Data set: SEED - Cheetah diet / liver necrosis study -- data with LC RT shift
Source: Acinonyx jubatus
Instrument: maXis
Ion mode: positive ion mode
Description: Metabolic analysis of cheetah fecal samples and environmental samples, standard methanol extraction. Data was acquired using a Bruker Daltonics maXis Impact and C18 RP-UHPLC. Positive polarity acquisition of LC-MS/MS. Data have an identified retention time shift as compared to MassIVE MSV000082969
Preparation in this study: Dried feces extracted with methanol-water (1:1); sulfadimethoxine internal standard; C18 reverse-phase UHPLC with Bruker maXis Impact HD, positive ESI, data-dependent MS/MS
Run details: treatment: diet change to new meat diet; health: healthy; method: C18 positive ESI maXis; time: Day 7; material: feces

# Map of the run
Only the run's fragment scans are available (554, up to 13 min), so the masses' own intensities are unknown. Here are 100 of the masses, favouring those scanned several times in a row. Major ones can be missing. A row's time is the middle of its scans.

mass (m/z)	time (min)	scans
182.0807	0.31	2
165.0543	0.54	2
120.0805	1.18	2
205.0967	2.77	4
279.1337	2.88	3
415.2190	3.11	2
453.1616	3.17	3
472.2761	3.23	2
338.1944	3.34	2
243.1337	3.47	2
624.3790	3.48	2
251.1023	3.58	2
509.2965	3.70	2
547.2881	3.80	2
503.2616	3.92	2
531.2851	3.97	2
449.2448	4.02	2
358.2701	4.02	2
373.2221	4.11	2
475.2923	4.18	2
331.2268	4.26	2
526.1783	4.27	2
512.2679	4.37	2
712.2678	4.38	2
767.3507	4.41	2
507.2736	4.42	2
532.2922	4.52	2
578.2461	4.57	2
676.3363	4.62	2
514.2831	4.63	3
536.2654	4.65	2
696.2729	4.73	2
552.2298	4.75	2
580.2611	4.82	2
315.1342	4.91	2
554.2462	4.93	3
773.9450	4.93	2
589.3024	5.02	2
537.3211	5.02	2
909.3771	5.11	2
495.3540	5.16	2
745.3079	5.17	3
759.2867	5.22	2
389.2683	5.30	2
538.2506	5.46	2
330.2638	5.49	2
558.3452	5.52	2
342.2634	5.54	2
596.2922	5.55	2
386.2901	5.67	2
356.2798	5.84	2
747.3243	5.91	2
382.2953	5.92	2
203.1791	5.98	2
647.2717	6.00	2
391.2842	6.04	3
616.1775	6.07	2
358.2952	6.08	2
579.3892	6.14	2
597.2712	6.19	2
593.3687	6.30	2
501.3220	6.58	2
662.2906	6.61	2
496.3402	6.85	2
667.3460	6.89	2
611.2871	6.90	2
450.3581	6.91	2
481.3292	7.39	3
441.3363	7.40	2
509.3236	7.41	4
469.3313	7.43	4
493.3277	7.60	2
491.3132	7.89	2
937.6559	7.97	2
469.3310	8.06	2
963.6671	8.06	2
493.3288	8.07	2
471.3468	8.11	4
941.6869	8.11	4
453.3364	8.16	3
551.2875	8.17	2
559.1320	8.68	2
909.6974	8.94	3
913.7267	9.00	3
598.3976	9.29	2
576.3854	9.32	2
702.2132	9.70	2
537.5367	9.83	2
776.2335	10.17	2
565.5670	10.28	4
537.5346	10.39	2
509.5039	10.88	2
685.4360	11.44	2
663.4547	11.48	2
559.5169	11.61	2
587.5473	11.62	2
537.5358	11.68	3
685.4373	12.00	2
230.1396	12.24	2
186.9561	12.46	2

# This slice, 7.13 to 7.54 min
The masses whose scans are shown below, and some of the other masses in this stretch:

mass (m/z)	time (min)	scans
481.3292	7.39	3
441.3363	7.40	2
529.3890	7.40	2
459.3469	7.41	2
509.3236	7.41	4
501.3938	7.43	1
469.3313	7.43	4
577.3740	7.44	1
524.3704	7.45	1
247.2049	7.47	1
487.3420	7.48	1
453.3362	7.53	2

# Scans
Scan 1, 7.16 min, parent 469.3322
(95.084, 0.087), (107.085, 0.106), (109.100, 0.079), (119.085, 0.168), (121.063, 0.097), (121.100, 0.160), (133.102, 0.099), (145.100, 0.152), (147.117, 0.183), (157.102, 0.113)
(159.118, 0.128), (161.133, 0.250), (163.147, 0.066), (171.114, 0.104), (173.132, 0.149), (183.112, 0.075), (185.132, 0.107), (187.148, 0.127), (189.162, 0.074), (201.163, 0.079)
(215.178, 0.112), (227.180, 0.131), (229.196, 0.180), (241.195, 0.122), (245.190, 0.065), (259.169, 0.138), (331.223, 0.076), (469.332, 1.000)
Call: Ion formula C30H45O4+; adduct and structure open.
Assigned peaks:
  107.085 = C8H11+
  109.100 = C8H13+
  119.085 = C9H11+
  121.100 = C9H13+
  133.102 = C10H13+
  145.100 = C11H13+
  147.117 = C11H15+
  157.102 = C12H13+
  161.133 = C12H17+
  163.147 = C12H19+
  173.132 = C13H17+
  185.132 = C14H17+
  187.148 = C14H19+
  201.163 = C15H21+
  215.178 = C16H23+
  227.180 = C17H23+
  241.195 = C18H25+
  245.190 = C17H25O+
  259.169 = C17H23O2+
  469.332 = C30H45O4+ precursor

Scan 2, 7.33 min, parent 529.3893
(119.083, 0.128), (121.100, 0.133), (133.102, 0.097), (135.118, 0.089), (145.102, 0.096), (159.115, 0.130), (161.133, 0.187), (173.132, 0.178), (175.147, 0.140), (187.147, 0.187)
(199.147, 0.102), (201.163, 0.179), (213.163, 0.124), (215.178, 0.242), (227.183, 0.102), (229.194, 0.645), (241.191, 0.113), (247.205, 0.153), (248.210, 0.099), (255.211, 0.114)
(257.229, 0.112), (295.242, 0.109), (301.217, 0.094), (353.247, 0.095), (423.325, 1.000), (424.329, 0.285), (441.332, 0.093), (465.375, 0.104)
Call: Ion formula C33H53O5+; adduct and structure open.
Assigned peaks:
  145.102 = C11H13+
  161.133 = C12H17+
  173.132 = C13H17+
  187.147 = C14H19+
  201.163 = C15H21+
  213.163 = C16H21+
  215.178 = C16H23+
  229.194 = C17H25+
  247.205 = C17H27O+
  255.211 = C19H27+
  295.242 = C22H31+
  353.247 = C24H33O2+
  423.325 = C29H43O2+

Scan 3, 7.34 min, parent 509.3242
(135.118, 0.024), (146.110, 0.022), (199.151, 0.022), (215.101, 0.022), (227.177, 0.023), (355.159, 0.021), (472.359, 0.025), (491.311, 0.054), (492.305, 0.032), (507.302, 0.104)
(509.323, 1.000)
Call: Tentative composition C30H46NaO5+. This ion alone may not settle the call.

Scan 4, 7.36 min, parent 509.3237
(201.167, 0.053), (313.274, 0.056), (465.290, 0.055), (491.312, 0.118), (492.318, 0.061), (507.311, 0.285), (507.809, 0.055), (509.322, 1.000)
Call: Ion formula C30H46NaO5+; adduct and structure open. This ion alone may not settle the call.

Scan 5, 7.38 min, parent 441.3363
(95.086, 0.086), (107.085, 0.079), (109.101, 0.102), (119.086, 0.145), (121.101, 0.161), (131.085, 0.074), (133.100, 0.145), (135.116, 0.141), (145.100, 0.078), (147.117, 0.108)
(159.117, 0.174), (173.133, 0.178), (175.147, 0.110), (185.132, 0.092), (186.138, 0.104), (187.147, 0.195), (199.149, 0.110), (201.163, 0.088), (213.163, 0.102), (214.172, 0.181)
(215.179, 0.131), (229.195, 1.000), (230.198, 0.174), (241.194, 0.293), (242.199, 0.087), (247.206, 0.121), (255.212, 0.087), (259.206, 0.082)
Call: Ion formula C29H45O3+; adduct and structure open.
Assigned peaks:
  95.086 = C7H11+
  107.085 = C8H11+
  109.101 = C8H13+
  119.086 = C9H11+
  121.101 = C9H13+
  131.085 = C10H11+
  133.100 = C10H13+
  135.116 = C10H15+
  145.100 = C11H13+
  147.117 = C11H15+
  159.117 = C12H15+
  173.133 = C13H17+
  185.132 = C14H17+
  187.147 = C14H19+
  201.163 = C15H21+
  213.163 = C16H21+
  214.172 = C16H22+•
  215.179 = C16H23+
  229.195 = C17H25+
  241.194 = C18H25+
  259.206 = C18H27O+

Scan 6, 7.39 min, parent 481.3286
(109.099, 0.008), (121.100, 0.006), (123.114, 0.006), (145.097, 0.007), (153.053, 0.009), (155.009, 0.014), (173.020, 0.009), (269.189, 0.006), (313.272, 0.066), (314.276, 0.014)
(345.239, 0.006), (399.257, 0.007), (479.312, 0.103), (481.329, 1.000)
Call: Ion formula C29H46NaO4+; adduct and structure open. This ion alone may not settle the call.

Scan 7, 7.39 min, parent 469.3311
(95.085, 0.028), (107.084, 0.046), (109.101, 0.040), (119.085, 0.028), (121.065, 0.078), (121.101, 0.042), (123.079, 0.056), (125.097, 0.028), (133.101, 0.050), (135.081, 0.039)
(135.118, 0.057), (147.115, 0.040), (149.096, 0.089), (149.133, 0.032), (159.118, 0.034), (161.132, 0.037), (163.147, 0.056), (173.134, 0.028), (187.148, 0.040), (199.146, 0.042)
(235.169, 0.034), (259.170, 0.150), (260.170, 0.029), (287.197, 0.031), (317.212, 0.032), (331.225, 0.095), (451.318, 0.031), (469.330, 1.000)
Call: Ion formula C30H45O4+; adduct and structure open.
Assigned peaks:
  95.085 = C7H11+
  107.084 = C8H11+
  109.101 = C8H13+
  119.085 = C9H11+
  121.065 = C8H9O+
  121.101 = C9H13+
  123.079 = C8H11O+
  133.101 = C10H13+
  135.081 = C9H11O+
  149.096 = C10H13O+
  149.133 = C11H17+
  161.132 = C12H17+
  163.147 = C12H19+
  187.148 = C14H19+
  235.169 = C15H23O2+
  331.225 = C21H31O3+
  451.318 = C30H43O3+ loss of H2O
  469.330 = C30H45O4+ precursor

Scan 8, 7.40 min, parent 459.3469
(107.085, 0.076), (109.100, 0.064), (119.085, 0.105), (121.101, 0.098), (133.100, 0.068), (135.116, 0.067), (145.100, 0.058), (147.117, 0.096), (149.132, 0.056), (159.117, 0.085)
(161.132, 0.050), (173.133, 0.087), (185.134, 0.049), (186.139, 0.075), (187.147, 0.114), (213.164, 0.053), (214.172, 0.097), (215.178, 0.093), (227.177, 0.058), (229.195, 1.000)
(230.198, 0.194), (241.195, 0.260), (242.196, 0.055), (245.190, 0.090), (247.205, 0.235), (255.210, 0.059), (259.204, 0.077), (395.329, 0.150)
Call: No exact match. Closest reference: Trametenolic acid, CC(C)=CCCC(C(=O)O)C1CCC2(C)C3=C(CCC12C)C1(C)CCC(O)C(C)(C)C1CC3 ([M+H]+ 457.3676), shifted by +1.9793 (+O -CH2). Likely C29H46O4, observed as [M+H]+. Treat the relationship as a lead only.
Assigned peaks:
  107.085 = C8H11+
  109.100 = C8H13+
  119.085 = C9H11+
  121.101 = C9H13+
  133.100 = C10H13+
  135.116 = C10H15+
  145.100 = C11H13+
  147.117 = C11H15+
  149.132 = C11H17+
  159.117 = C12H15+
  161.132 = C12H17+
  173.133 = C13H17+
  187.147 = C14H19+
  213.164 = C16H21+
  215.178 = C16H23+
  229.195 = C17H25+
  241.195 = C18H25+
  245.190 = C17H25O+
  247.205 = C17H27O+
  255.210 = C19H27+
  259.204 = C18H27O+
  395.329 = C28H43O+ loss of CH2O2 + H2O

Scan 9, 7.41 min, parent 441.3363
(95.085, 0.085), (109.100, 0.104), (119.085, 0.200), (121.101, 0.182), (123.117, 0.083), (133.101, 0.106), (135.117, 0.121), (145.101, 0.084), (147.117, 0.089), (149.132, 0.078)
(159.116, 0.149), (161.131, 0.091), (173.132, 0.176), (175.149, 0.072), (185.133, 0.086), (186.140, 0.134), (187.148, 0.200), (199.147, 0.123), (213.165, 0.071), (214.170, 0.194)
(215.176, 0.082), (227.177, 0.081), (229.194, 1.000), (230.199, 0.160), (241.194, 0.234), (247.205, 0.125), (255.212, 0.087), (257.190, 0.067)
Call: Comes out with scan 8, and together they fit one molecule, C29H46O4, as [M+H]+ there and [M+H-H2O]+ here. That would make the ion C29H45O3+.
Assigned peaks:
  95.085 = C7H11+
  109.100 = C8H13+
  119.085 = C9H11+
  121.101 = C9H13+
  123.117 = C9H15+
  133.101 = C10H13+
  135.117 = C10H15+
  145.101 = C11H13+
  147.117 = C11H15+
  149.132 = C11H17+
  159.116 = C12H15+
  161.131 = C12H17+
  173.132 = C13H17+
  175.149 = C13H19+
  186.140 = C14H18+•
  187.148 = C14H19+
  229.194 = C17H25+
  241.194 = C18H25+
  247.205 = C17H27O+
  257.190 = C18H25O+

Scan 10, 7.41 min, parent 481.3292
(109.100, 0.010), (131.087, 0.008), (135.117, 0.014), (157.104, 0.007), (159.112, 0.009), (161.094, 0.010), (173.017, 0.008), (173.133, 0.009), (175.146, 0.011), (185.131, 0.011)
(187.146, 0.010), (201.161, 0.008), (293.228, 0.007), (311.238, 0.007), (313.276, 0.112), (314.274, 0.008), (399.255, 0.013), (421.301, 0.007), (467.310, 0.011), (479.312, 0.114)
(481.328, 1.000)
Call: Appears at about the same time as scan 8, and the two masses fit one molecule, C29H46O4, as [M+H]+ there and [M+Na]+ here. So this ion is probably C29H46NaO4+.

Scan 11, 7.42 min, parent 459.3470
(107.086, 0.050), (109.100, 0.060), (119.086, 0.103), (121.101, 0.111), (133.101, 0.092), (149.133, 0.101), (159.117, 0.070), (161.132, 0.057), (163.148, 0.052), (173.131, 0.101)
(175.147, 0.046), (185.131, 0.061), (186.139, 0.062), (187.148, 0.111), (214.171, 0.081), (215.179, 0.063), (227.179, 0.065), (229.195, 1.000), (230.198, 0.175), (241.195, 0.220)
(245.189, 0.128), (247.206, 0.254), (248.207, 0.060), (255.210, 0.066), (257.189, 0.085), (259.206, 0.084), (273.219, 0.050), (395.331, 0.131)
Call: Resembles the [M+H]+ spectrum of Trametenolic acid (CC(C)=CCCC(C(=O)O)C1CCC2(C)C3=C(CCC12C)C1(C)CCC(O)C(C)(C)C1CC3, m/z 457.3676); the precursor differs by +O -CH2. So [M+H]+ of C29H46O4. The link is tentative.
Assigned peaks:
  107.086 = C8H11+
  109.100 = C8H13+
  119.086 = C9H11+
  121.101 = C9H13+
  133.101 = C10H13+
  149.133 = C11H17+
  159.117 = C12H15+
  161.132 = C12H17+
  163.148 = C12H19+
  173.131 = C13H17+
  175.147 = C13H19+
  185.131 = C14H17+
  187.148 = C14H19+
  215.179 = C16H23+
  227.179 = C17H23+
  229.195 = C17H25+
  241.195 = C18H25+
  245.189 = C17H25O+
  247.206 = C17H27O+
  255.210 = C19H27+
  257.189 = C18H25O+
  259.206 = C18H27O+
  395.331 = C28H43O+ loss of CH2O2 + H2O

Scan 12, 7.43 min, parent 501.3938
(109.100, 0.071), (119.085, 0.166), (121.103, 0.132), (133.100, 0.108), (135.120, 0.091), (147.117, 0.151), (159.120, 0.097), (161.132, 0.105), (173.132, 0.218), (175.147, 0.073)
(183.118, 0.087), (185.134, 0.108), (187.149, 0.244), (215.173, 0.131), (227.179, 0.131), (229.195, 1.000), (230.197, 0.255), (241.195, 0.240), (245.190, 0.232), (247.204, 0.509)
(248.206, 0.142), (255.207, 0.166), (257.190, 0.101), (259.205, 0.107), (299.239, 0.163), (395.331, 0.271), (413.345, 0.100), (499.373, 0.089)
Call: Ion formula C32H53O4+; adduct and structure open.
Assigned peaks:
  109.100 = C8H13+
  119.085 = C9H11+
  133.100 = C10H13+
  147.117 = C11H15+
  161.132 = C12H17+
  173.132 = C13H17+
  187.149 = C14H19+
  227.179 = C17H23+
  229.195 = C17H25+
  241.195 = C18H25+
  245.190 = C17H25O+
  259.205 = C18H27O+
  395.331 = C28H43O+

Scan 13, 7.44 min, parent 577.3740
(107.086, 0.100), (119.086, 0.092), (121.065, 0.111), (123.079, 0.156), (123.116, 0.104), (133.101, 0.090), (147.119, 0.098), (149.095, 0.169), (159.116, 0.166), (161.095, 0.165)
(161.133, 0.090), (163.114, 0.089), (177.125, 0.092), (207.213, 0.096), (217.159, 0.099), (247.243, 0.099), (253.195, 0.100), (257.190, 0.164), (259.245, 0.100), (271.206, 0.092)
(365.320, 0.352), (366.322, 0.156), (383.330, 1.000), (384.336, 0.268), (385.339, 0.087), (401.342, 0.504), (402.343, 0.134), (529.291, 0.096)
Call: Tentative composition C33H53O8+.
Ranked candidates for C33H52O8 [M+H]+:
  18% 1-Hydroxyvitamin D3 3-glucopyranoside, C=C1C(=CC=C2CCCC3(C)C2CCC3C(C)CCCC(C)C)CC(OC2OC(C(=O)O)C(O)C(O)C2O)CC1O
  82% something else
Assigned peaks:
  121.065 = C8H9O+
  123.079 = C8H11O+
  123.116 = C9H15+
  133.101 = C10H13+
  149.095 = C10H13O+
  159.116 = C12H15+
  161.095 = C11H13O+
  217.159 = C15H21O+
  253.195 = C19H25+
  257.190 = C18H25O+
  271.206 = C19H27O+
  365.320 = C27H41+
  383.330 = C27H43O+

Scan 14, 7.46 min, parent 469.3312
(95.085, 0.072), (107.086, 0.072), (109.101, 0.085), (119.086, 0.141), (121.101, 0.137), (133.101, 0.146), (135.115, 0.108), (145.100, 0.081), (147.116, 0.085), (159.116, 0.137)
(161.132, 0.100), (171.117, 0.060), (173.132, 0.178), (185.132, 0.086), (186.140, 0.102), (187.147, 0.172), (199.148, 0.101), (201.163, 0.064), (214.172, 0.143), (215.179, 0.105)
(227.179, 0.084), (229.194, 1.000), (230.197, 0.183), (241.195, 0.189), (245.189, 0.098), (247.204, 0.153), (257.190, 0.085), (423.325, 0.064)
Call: Ion formula C30H45O4+; adduct and structure open.
Assigned peaks:
  95.085 = C7H11+
  107.086 = C8H11+
  109.101 = C8H13+
  119.086 = C9H11+
  121.101 = C9H13+
  133.101 = C10H13+
  147.116 = C11H15+
  159.116 = C12H15+
  161.132 = C12H17+
  171.117 = C13H15+
  173.132 = C13H17+
  185.132 = C14H17+
  186.140 = C14H18+•
  187.147 = C14H19+
  199.148 = C15H19+
  201.163 = C15H21+
  214.172 = C16H22+•
  215.179 = C16H23+
  227.179 = C17H23+
  229.194 = C17H25+
  241.195 = C18H25+
  245.189 = C17H25O+
  247.204 = C17H27O+
  257.190 = C18H25O+
  423.325 = C29H43O2+ loss of CH2O2

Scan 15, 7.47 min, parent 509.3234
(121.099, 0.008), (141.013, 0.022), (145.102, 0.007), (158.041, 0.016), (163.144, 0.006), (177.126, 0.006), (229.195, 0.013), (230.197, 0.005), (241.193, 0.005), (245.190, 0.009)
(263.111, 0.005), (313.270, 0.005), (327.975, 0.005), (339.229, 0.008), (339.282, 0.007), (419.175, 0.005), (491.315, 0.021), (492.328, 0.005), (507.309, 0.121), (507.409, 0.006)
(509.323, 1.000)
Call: Ion formula C30H46NaO5+; adduct and structure open. This ion alone may not settle the call.

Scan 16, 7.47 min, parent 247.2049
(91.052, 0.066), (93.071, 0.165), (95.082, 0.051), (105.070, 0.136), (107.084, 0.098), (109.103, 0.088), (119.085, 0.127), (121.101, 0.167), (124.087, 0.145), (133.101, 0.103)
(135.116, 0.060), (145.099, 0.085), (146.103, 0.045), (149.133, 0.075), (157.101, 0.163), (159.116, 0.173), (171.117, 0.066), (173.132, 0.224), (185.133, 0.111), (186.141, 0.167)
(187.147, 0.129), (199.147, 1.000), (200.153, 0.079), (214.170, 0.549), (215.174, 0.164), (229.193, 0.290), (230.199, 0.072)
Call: Tentative composition C17H27O+. Possibly formed in the source.
Assigned peaks:
  105.070 = C8H9+
  119.085 = C9H11+
  121.101 = C9H13+
  133.101 = C10H13+
  135.116 = C10H15+
  149.133 = C11H17+ loss of C6H10O
  159.116 = C12H15+ loss of C5H12O
  173.132 = C13H17+ loss of C4H10O
  187.147 = C14H19+ loss of C3H8O
  199.147 = C15H19+

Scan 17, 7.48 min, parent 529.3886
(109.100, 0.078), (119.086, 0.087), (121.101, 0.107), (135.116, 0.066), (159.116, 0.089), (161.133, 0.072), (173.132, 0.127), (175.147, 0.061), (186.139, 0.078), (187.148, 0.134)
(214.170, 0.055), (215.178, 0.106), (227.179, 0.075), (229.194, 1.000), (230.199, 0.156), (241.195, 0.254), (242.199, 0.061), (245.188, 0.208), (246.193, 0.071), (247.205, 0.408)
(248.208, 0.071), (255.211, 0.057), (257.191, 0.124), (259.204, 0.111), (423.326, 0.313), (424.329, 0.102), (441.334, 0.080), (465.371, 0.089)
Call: Ion formula C33H53O5+; adduct and structure open.
Assigned peaks:
  109.100 = C8H13+
  119.086 = C9H11+
  121.101 = C9H13+
  159.116 = C12H15+
  161.133 = C12H17+
  173.132 = C13H17+
  175.147 = C13H19+
  187.148 = C14H19+
  215.178 = C16H23+
  227.179 = C17H23+
  229.194 = C17H25+
  241.195 = C18H25+
  247.205 = C17H27O+
  255.211 = C19H27+
  259.204 = C18H27O+
  423.326 = C29H43O2+
  441.334 = C29H45O3+ loss of C4H8O2
  465.371 = C32H49O2+ loss of CH2O2 + H2O

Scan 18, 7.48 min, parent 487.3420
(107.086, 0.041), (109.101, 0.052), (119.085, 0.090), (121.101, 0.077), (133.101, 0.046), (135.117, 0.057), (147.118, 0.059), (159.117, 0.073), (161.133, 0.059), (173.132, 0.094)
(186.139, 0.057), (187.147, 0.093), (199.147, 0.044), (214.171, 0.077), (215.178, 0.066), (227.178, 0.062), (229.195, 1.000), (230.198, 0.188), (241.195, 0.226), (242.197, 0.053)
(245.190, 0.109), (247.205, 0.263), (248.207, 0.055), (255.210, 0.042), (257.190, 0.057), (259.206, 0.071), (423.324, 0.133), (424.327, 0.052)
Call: Likely formula C30H46O5 ([M+H]+, ion C30H47O5+).
Assigned peaks:
  107.086 = C8H11+
  109.101 = C8H13+
  119.085 = C9H11+
  121.101 = C9H13+
  133.101 = C10H13+
  135.117 = C10H15+
  159.117 = C12H15+
  161.133 = C12H17+
  173.132 = C13H17+
  187.147 = C14H19+
  199.147 = C15H19+
  215.178 = C16H23+
  227.178 = C17H23+
  229.195 = C17H25+
  241.195 = C18H25+
  245.190 = C17H25O+
  247.205 = C17H27O+
  255.210 = C19H27+
  257.190 = C18H25O+
  259.206 = C18H27O+
  423.324 = C29H43O2+ loss of CH2O2 + H2O

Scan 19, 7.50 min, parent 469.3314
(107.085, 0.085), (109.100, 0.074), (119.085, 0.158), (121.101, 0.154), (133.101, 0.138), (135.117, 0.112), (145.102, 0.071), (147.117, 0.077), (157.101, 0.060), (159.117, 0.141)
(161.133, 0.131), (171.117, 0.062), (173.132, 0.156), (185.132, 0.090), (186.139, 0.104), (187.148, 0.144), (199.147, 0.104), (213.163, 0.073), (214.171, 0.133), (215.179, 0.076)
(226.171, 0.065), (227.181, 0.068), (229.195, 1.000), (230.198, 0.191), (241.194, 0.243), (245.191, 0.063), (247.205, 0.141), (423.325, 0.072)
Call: Elutes with scan 18, and the two masses fit one molecule, C30H46O5, as [M+H]+ there and [M+H-H2O]+ here. The ion is then C30H45O4+.
Assigned peaks:
  107.085 = C8H11+
  109.100 = C8H13+
  119.085 = C9H11+
  121.101 = C9H13+
  133.101 = C10H13+
  135.117 = C10H15+
  145.102 = C11H13+
  147.117 = C11H15+
  157.101 = C12H13+
  159.117 = C12H15+
  161.133 = C12H17+
  171.117 = C13H15+
  173.132 = C13H17+
  185.132 = C14H17+
  186.139 = C14H18+•
  187.148 = C14H19+
  199.147 = C15H19+
  213.163 = C16H21+
  214.171 = C16H22+•
  215.179 = C16H23+
  229.195 = C17H25+
  241.194 = C18H25+
  247.205 = C17H27O+
  423.325 = C29H43O2+ loss of CH2O2

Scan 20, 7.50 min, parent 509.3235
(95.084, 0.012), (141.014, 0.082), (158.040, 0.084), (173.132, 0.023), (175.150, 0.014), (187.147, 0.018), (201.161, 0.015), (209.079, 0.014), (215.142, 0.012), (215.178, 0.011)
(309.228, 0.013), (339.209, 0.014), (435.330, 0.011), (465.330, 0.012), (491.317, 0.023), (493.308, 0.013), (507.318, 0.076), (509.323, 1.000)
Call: Appears at about the same time as scan 18, and together they fit one molecule, C30H46O5, as [M+H]+ there and [M+Na]+ here. The ion is then C30H46NaO5+.

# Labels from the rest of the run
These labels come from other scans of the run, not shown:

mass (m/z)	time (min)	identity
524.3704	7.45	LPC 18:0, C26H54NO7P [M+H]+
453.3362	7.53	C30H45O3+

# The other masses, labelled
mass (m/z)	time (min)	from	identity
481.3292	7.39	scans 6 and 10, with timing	probably [M+Na]+ of the molecule that gives 459.3469 (C29H46O4)
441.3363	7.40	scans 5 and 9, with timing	probably [M+H-H2O]+ of the molecule that gives 459.3469 (C29H46O4)
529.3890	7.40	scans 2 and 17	C33H53O5+
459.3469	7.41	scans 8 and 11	probably C29H46O4 [M+H]+
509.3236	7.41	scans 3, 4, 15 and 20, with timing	probably [M+Na]+ of the molecule that gives 487.3420 (C30H46O5)
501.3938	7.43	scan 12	C32H53O4+
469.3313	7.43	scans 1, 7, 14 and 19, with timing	probably [M+H-H2O]+ of the molecule that gives 487.3420 (C30H46O5)
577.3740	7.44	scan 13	tentatively C33H53O8+
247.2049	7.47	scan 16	tentatively C17H27O+
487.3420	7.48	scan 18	probably C30H46O5 [M+H]+

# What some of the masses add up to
- At 7.41 min, 3 masses probably come from one molecule, C29H46O4: 459.3469 [M+H]+, 481.3292 [M+Na]+ and 441.3363 [M+H-H2O]+.
- At 7.48 min, 3 masses probably come from one molecule, C30H46O5: 487.3420 [M+H]+, 509.3236 [M+Na]+ and 469.3313 [M+H-H2O]+.